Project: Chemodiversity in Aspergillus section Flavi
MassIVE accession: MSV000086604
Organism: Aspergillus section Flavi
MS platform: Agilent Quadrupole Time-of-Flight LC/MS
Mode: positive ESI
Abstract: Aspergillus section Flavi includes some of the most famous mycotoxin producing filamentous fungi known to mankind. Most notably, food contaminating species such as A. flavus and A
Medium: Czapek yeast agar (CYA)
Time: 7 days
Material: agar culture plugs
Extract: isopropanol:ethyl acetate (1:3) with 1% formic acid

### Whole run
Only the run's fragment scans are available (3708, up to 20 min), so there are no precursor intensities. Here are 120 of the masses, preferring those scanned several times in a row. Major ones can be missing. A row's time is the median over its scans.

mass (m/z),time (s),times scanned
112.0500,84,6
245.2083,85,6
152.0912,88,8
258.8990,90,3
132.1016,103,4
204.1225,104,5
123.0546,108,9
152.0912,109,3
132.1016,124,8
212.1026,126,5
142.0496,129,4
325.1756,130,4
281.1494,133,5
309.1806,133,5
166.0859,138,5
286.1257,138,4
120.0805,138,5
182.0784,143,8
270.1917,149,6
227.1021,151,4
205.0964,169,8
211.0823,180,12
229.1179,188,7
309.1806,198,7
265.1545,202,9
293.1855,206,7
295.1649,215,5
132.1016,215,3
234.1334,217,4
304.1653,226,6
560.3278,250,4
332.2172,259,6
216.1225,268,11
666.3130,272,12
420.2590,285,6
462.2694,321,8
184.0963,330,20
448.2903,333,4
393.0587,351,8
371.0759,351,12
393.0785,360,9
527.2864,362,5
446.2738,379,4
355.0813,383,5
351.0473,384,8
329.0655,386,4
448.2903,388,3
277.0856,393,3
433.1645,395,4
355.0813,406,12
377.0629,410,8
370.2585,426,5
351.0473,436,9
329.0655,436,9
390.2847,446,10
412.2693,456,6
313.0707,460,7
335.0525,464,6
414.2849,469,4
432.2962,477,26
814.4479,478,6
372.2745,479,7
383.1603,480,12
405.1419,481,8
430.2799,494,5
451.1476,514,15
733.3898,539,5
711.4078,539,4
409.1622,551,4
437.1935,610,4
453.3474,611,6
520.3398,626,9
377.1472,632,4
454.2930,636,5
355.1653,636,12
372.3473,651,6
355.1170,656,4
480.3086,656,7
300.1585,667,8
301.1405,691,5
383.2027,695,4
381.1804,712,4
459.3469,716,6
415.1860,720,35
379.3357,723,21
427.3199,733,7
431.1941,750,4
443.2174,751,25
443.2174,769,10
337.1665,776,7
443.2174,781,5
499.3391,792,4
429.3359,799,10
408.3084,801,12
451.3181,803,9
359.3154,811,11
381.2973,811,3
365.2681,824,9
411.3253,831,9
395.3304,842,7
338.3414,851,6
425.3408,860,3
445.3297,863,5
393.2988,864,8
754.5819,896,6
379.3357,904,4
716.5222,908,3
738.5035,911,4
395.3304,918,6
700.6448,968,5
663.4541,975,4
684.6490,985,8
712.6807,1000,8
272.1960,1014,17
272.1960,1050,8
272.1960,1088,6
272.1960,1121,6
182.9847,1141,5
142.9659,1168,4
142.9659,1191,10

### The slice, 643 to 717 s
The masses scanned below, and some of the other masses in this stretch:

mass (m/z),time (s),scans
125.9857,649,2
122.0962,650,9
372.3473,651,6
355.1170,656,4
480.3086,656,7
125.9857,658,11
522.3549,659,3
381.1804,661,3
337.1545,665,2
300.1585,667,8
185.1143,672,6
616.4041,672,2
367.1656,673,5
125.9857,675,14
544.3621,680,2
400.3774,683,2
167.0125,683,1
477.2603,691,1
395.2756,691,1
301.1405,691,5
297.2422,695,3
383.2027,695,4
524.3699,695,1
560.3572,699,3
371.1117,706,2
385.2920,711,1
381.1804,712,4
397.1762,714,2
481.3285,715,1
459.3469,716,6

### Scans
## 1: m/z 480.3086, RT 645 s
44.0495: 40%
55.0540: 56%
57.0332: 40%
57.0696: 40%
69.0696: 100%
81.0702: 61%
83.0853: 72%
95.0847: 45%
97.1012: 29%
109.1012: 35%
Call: Likely the lipid LPE 18:1 (C23H46NO7P, [M+H]+). Confidence 0.85.
Peak assignments:
- m/z 44.0495 C2H6N+
- m/z 55.0540 C4H7+
- m/z 57.0332 C3H5O+
- m/z 57.0696 C4H9+
- m/z 69.0696 C5H9+
- m/z 81.0702 C6H9+
- m/z 83.0853 C6H11+
- m/z 95.0847 C7H11+
- m/z 97.1012 C7H13+
- m/z 109.1012 C8H13+

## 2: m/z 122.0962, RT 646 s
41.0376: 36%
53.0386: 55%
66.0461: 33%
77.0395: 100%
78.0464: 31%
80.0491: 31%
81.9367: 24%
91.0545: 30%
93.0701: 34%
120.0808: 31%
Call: The ion is C8H12N+. This scan alone may not settle the call. Confidence 0.98.
Peak assignments:
- m/z 41.0376 C3H5+ loss of C5H7N
- m/z 53.0386 C4H5+ loss of C4H7N
- m/z 78.0464 C6H6+•
- m/z 80.0491 C5H6N+ loss of C3H6
- m/z 91.0545 C7H7+ loss of CH5N
- m/z 93.0701 C7H9+ loss of CH3N

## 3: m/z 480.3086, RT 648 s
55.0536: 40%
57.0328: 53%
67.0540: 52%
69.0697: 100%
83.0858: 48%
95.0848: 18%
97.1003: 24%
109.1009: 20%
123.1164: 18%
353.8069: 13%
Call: Likely the lipid LPE 18:1 (C23H46NO7P, [M+H]+). Confidence 0.83.
Peak assignments:
- m/z 55.0536 C4H7+
- m/z 57.0328 C3H5O+
- m/z 67.0540 C5H7+
- m/z 69.0697 C5H9+
- m/z 83.0858 C6H11+
- m/z 95.0848 C7H11+
- m/z 97.1003 C7H13+
- m/z 109.1009 C8H13+
- m/z 123.1164 C9H15+

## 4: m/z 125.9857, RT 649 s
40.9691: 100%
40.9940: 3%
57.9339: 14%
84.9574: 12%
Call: Likely inorganic or metal-containing ion. Confidence 0.80.

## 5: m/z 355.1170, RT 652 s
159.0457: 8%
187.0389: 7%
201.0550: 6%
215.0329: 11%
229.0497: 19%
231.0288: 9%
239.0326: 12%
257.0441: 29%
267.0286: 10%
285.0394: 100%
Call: Ion C20H19O6+, likely [M+H]+ of C20H18O6; structure open. Confidence 0.84.
Peak assignments:
- m/z 187.0389 C11H7O3+
- m/z 201.0550 C12H9O3+
- m/z 215.0329 C12H7O4+
- m/z 229.0497 C13H9O4+
- m/z 231.0288 C12H7O5+
- m/z 257.0441 C14H9O5+ loss of C6H10O
- m/z 285.0394 C15H9O6+ loss of C5H10

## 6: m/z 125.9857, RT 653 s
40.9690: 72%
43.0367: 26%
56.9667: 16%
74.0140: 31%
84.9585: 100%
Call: Likely inorganic or metal-containing ion. Confidence 0.65.

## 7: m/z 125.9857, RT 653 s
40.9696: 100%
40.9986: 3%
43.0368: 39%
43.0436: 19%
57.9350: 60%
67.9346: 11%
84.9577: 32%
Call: Likely inorganic or metal-containing ion. Confidence 0.80.

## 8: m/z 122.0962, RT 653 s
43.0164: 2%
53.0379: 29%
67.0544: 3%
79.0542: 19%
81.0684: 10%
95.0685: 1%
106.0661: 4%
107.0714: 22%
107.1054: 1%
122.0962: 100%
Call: The ion is C8H12N+. This scan alone may not settle the call. Confidence 0.98.
Peak assignments:
- m/z 53.0379 C4H5+ loss of C4H7N
- m/z 67.0544 C5H7+ loss of C3H5N
- m/z 79.0542 C6H7+ loss of C2H5N
- m/z 122.0962 C8H12N+ (precursor)

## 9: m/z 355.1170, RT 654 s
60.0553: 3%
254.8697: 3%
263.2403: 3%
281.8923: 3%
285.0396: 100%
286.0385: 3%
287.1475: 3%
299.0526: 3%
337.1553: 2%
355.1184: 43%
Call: The ion is C20H19O6+. This scan alone may not settle the call. Confidence 0.93.
Peak assignments:
- m/z 285.0396 C15H9O6+ loss of C5H10
- m/z 355.1184 C20H19O6+ (precursor)

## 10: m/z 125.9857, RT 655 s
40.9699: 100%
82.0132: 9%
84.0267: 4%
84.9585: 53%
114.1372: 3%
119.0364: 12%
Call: Likely inorganic or metal-containing ion. Confidence 0.65.

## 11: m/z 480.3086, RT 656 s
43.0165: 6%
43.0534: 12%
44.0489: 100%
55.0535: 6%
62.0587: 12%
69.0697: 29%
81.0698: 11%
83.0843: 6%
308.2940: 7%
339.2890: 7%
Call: A weak lead: LPE 18:1, C23H46NO7P, [M+H]+. Confidence 0.60.
Peak assignments:
- m/z 43.0534 C3H7+
- m/z 44.0489 C2H6N+
- m/z 55.0535 C4H7+
- m/z 69.0697 C5H9+
- m/z 81.0698 C6H9+
- m/z 308.2940 C20H38NO+
- m/z 339.2890 C21H39O3+

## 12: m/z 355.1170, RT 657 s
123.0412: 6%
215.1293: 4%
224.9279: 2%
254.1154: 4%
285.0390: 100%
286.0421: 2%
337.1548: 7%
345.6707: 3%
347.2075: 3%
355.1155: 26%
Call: The ion is C20H19O6+. This scan alone may not settle the call. Confidence 0.93.
Peak assignments:
- m/z 285.0390 C15H9O6+ loss of C5H10
- m/z 355.1155 C20H19O6+ (precursor)

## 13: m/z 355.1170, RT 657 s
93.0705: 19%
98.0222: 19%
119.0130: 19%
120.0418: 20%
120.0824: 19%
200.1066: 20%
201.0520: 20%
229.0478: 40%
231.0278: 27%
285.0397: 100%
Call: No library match. No confident formula. Small ions: 93.0705 C7H9+.

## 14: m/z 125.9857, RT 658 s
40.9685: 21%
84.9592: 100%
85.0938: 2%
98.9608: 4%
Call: Likely inorganic or metal-containing ion. Confidence 0.65.

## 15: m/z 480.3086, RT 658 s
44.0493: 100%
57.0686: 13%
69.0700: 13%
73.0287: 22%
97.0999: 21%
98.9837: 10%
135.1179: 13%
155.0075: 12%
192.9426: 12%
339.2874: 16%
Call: Likely the lipid LPE 18:1 (C23H46NO7P, [M+H]+). Confidence 0.77.
Peak assignments:
- m/z 44.0493 C2H6N+
- m/z 69.0700 C5H9+
- m/z 73.0287 C3H5O2+
- m/z 98.9837 H4O4P+
- m/z 339.2874 C21H39O3+

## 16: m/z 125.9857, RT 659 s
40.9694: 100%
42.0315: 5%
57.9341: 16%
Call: Likely inorganic or metal-containing ion. This scan alone may not settle the call. Confidence 0.61.

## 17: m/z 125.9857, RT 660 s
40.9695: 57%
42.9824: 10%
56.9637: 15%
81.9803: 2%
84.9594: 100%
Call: Likely inorganic or metal-containing ion. Confidence 0.80.

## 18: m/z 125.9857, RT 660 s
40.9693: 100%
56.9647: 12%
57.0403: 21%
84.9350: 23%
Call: Likely inorganic or metal-containing ion. Confidence 0.65.

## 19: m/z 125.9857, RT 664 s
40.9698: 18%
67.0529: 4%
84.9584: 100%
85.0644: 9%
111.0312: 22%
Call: Likely inorganic or metal-containing ion. This scan alone may not settle the call. Confidence 0.72.

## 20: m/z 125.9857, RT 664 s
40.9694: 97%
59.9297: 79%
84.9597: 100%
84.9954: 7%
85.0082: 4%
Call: Likely inorganic or metal-containing ion. Confidence 0.65.

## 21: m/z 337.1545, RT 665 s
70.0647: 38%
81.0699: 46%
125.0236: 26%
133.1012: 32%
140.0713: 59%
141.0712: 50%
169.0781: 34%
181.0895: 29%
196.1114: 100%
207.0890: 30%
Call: Tentative composition C20H21N2O3+. Confidence 0.69.
Peak assignments:
- m/z 70.0647 C4H8N+
- m/z 81.0699 C6H9+
- m/z 125.0236 C6H5O3+
- m/z 133.1012 C10H13+
- m/z 196.1114 C14H14N+
- m/z 207.0890 C11H13NO3+•

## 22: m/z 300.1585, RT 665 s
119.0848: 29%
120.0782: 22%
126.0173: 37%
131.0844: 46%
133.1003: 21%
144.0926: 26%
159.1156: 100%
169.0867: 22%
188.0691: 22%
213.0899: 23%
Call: Tentative composition C18H22NO3+. Confidence 0.59.
Peak assignments:
- m/z 119.0848 C9H11+
- m/z 126.0173 C5H4NO3+
- m/z 131.0844 C10H11+
- m/z 133.1003 C10H13+
- m/z 144.0926 C11H12+•
- m/z 159.1156 C12H15+
- m/z 188.0691 C11H10NO2+
- m/z 213.0899 C14H13O2+ loss of C4H9NO

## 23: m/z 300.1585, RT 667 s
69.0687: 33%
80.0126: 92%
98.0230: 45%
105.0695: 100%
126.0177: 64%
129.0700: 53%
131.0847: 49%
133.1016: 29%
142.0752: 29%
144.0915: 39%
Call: Tentative composition C18H22NO3+. Confidence 0.82.
Peak assignments:
- m/z 69.0687 C5H9+
- m/z 80.0126 C4H2NO+
- m/z 98.0230 C4H4NO2+
- m/z 105.0695 C8H9+
- m/z 126.0177 C5H4NO3+
- m/z 129.0700 C10H9+
- m/z 131.0847 C10H11+
- m/z 133.1016 C10H13+

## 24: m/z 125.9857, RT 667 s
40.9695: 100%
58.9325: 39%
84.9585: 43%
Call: Likely inorganic or metal-containing ion. Confidence 0.65.

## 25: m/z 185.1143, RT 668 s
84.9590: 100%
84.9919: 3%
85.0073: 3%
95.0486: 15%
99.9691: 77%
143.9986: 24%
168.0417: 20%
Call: Likely inorganic or metal-containing ion. This scan alone may not settle the call. Confidence 0.78.

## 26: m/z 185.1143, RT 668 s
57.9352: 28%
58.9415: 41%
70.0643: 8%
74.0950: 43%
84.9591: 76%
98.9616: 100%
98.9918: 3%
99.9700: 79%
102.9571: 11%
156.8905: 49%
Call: Likely inorganic or metal-containing ion. Confidence 0.80.

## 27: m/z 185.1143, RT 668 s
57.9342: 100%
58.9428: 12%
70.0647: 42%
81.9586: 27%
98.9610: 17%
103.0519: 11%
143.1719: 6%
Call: Likely inorganic or metal-containing ion. Confidence 0.80.

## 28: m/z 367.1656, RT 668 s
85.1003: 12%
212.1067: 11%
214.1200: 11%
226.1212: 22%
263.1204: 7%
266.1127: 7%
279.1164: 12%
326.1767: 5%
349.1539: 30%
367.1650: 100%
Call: Tentative composition C21H23N2O4+. Confidence 0.79.
Peak assignments:
- m/z 85.1003 C6H13+
- m/z 212.1067 C14H14NO+
- m/z 226.1212 C15H16NO+
- m/z 349.1539 C21H21N2O3+ loss of H2O
- m/z 367.1650 C21H23N2O4+ (precursor)

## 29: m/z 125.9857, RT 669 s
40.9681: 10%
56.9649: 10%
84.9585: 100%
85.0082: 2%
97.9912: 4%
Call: Likely inorganic or metal-containing ion. Confidence 0.80.

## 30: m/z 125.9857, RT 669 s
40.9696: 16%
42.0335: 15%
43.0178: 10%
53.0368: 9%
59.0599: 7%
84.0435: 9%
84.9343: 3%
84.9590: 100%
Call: Likely calcium adduct ion: CaC3H4NO2+. Confidence 0.75.

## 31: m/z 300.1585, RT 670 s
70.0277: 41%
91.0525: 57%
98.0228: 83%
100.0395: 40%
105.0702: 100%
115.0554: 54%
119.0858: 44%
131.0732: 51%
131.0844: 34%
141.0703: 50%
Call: Tentative composition C18H22NO3+. Confidence 0.81.
Peak assignments:
- m/z 70.0277 C3H4NO+
- m/z 98.0228 C4H4NO2+
- m/z 100.0395 C4H6NO2+
- m/z 105.0702 C8H9+
- m/z 119.0858 C9H11+
- m/z 131.0732 C9H9N+•
- m/z 131.0844 C10H11+
- m/z 141.0703 C11H9+

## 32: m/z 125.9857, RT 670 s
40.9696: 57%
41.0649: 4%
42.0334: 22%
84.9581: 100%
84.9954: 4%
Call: Likely inorganic or metal-containing ion. Confidence 0.65.

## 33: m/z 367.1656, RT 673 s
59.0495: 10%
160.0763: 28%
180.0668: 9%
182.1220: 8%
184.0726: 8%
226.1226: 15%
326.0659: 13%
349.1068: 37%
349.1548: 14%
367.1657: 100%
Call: Ion C21H23N2O4+, likely [M+H]+ of C21H22N2O4; structure open. Confidence 0.76.
Peak assignments:
- m/z 59.0495 C3H7O+
- m/z 160.0763 C10H10NO+
- m/z 180.0668 C12H8N2+•
- m/z 226.1226 C15H16NO+
- m/z 349.1548 C21H21N2O3+ loss of H2O
- m/z 367.1657 C21H23N2O4+ (precursor)

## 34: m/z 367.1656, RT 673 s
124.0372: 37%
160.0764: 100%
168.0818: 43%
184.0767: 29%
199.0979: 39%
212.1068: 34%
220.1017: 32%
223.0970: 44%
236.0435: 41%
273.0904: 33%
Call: Tentative composition C21H23N2O4+.

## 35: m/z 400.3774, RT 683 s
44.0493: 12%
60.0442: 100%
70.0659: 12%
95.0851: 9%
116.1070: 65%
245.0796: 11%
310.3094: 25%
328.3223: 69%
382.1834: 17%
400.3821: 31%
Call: The ion is C24H50NO3+. This scan alone may not settle the call. Confidence 0.91.
Peak assignments:
- m/z 44.0493 C2H6N+
- m/z 60.0442 C2H6NO+
- m/z 70.0659 C4H8N+
- m/z 95.0851 C7H11+
- m/z 116.1070 C6H14NO+
- m/z 310.3094 C20H40NO+ loss of C4H10O2
- m/z 328.3223 C20H42NO2+ loss of C4H8O
- m/z 400.3821 C24H50NO3+ (precursor)

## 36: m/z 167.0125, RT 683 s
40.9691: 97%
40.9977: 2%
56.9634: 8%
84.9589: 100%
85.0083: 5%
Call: Likely inorganic or metal-containing ion. Confidence 0.80.

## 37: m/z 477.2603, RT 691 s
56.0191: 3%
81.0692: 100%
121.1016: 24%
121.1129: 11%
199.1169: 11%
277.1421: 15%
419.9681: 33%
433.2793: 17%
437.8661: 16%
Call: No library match. No confident formula. Small ions: 121.1016 C9H13+, 81.0692 C6H9+.

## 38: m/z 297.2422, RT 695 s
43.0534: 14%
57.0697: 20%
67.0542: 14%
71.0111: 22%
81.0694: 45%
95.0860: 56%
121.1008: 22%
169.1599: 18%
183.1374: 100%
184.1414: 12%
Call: The ion is C18H33O3+. Confidence 1.00.
Peak assignments:
- m/z 43.0534 C3H7+
- m/z 57.0697 C4H9+
- m/z 67.0542 C5H7+
- m/z 81.0694 C6H9+
- m/z 95.0860 C7H11+
- m/z 121.1008 C9H13+
- m/z 183.1374 C11H19O2+

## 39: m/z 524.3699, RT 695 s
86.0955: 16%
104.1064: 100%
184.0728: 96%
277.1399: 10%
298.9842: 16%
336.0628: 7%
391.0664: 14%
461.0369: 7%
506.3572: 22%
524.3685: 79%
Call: LPC 18:0, C26H54NO7P, [M+H]+; lysophosphatidylcholine by its class-specific fragments. Branching and the place of the chain on the backbone are not determined.
Peak assignments:
- m/z 86.0955 C5H12N+
- m/z 104.1064 C5H14NO+
- m/z 184.0728 C5H15NO4P+
- m/z 506.3572 C26H53NO6P+ loss of H2O
- m/z 524.3685 C26H55NO7P+ (precursor)

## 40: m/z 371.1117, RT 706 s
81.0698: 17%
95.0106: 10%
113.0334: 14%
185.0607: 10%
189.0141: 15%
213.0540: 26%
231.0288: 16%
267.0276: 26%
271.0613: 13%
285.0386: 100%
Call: Tentative composition C20H19O7+. Confidence 0.83.
Peak assignments:
- m/z 81.0698 C6H9+
- m/z 213.0540 C13H9O3+
- m/z 231.0288 C12H7O5+
- m/z 285.0386 C15H9O6+ loss of C5H10O

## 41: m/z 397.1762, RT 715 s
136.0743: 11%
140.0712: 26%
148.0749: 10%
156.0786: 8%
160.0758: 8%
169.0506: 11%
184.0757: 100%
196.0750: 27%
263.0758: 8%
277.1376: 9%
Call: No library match. No confident formula. Small ions: 140.0712 C7H10NO2+.

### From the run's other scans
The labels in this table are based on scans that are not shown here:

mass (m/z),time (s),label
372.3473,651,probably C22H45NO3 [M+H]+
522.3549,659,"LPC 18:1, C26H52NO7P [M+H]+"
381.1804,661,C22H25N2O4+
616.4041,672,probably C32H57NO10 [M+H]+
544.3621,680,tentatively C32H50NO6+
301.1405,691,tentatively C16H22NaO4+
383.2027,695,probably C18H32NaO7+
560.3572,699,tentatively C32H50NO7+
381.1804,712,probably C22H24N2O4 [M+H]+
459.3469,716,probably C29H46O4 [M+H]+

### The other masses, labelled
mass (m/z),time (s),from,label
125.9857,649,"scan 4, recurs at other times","probably an inorganic or metal-containing ion (perhaps background, or a peak's tail)"
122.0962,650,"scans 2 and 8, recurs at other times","probably C8H12N+ (perhaps background, or a peak's tail)"
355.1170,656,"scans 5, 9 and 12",probably C20H18O6 [M+H]+
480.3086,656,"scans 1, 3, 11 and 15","likely LPE 18:1, C23H46NO7P [M+H]+"
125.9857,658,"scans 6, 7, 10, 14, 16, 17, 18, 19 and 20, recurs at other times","probably an inorganic or metal-containing ion (perhaps background, or a peak's tail)"
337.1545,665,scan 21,tentatively C20H21N2O3+
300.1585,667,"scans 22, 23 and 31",tentatively C18H22NO3+
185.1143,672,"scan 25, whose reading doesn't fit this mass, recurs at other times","no label (perhaps background, or a peak's tail)"
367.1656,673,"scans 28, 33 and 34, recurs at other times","probably C21H22N2O4 [M+H]+ (perhaps background, or a peak's tail)"
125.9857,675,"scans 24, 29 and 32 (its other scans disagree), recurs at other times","probably an inorganic or metal-containing ion (perhaps background, or a peak's tail)"
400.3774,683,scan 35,probably C24H50NO3+
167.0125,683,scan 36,probably an inorganic or metal-containing ion
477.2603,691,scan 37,no label
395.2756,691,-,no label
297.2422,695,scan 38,C18H33O3+
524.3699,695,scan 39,"LPC 18:0, C26H54NO7P [M+H]+"
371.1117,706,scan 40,tentatively C20H19O7+
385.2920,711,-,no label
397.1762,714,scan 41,no label
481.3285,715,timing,probably [M+Na]+ of the molecule that gives 459.3469 (C29H46O4)

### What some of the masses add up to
- At 716 s, 2 masses probably come from one molecule, C29H46O4: 459.3469 [M+H]+ and 481.3285 [M+Na]+.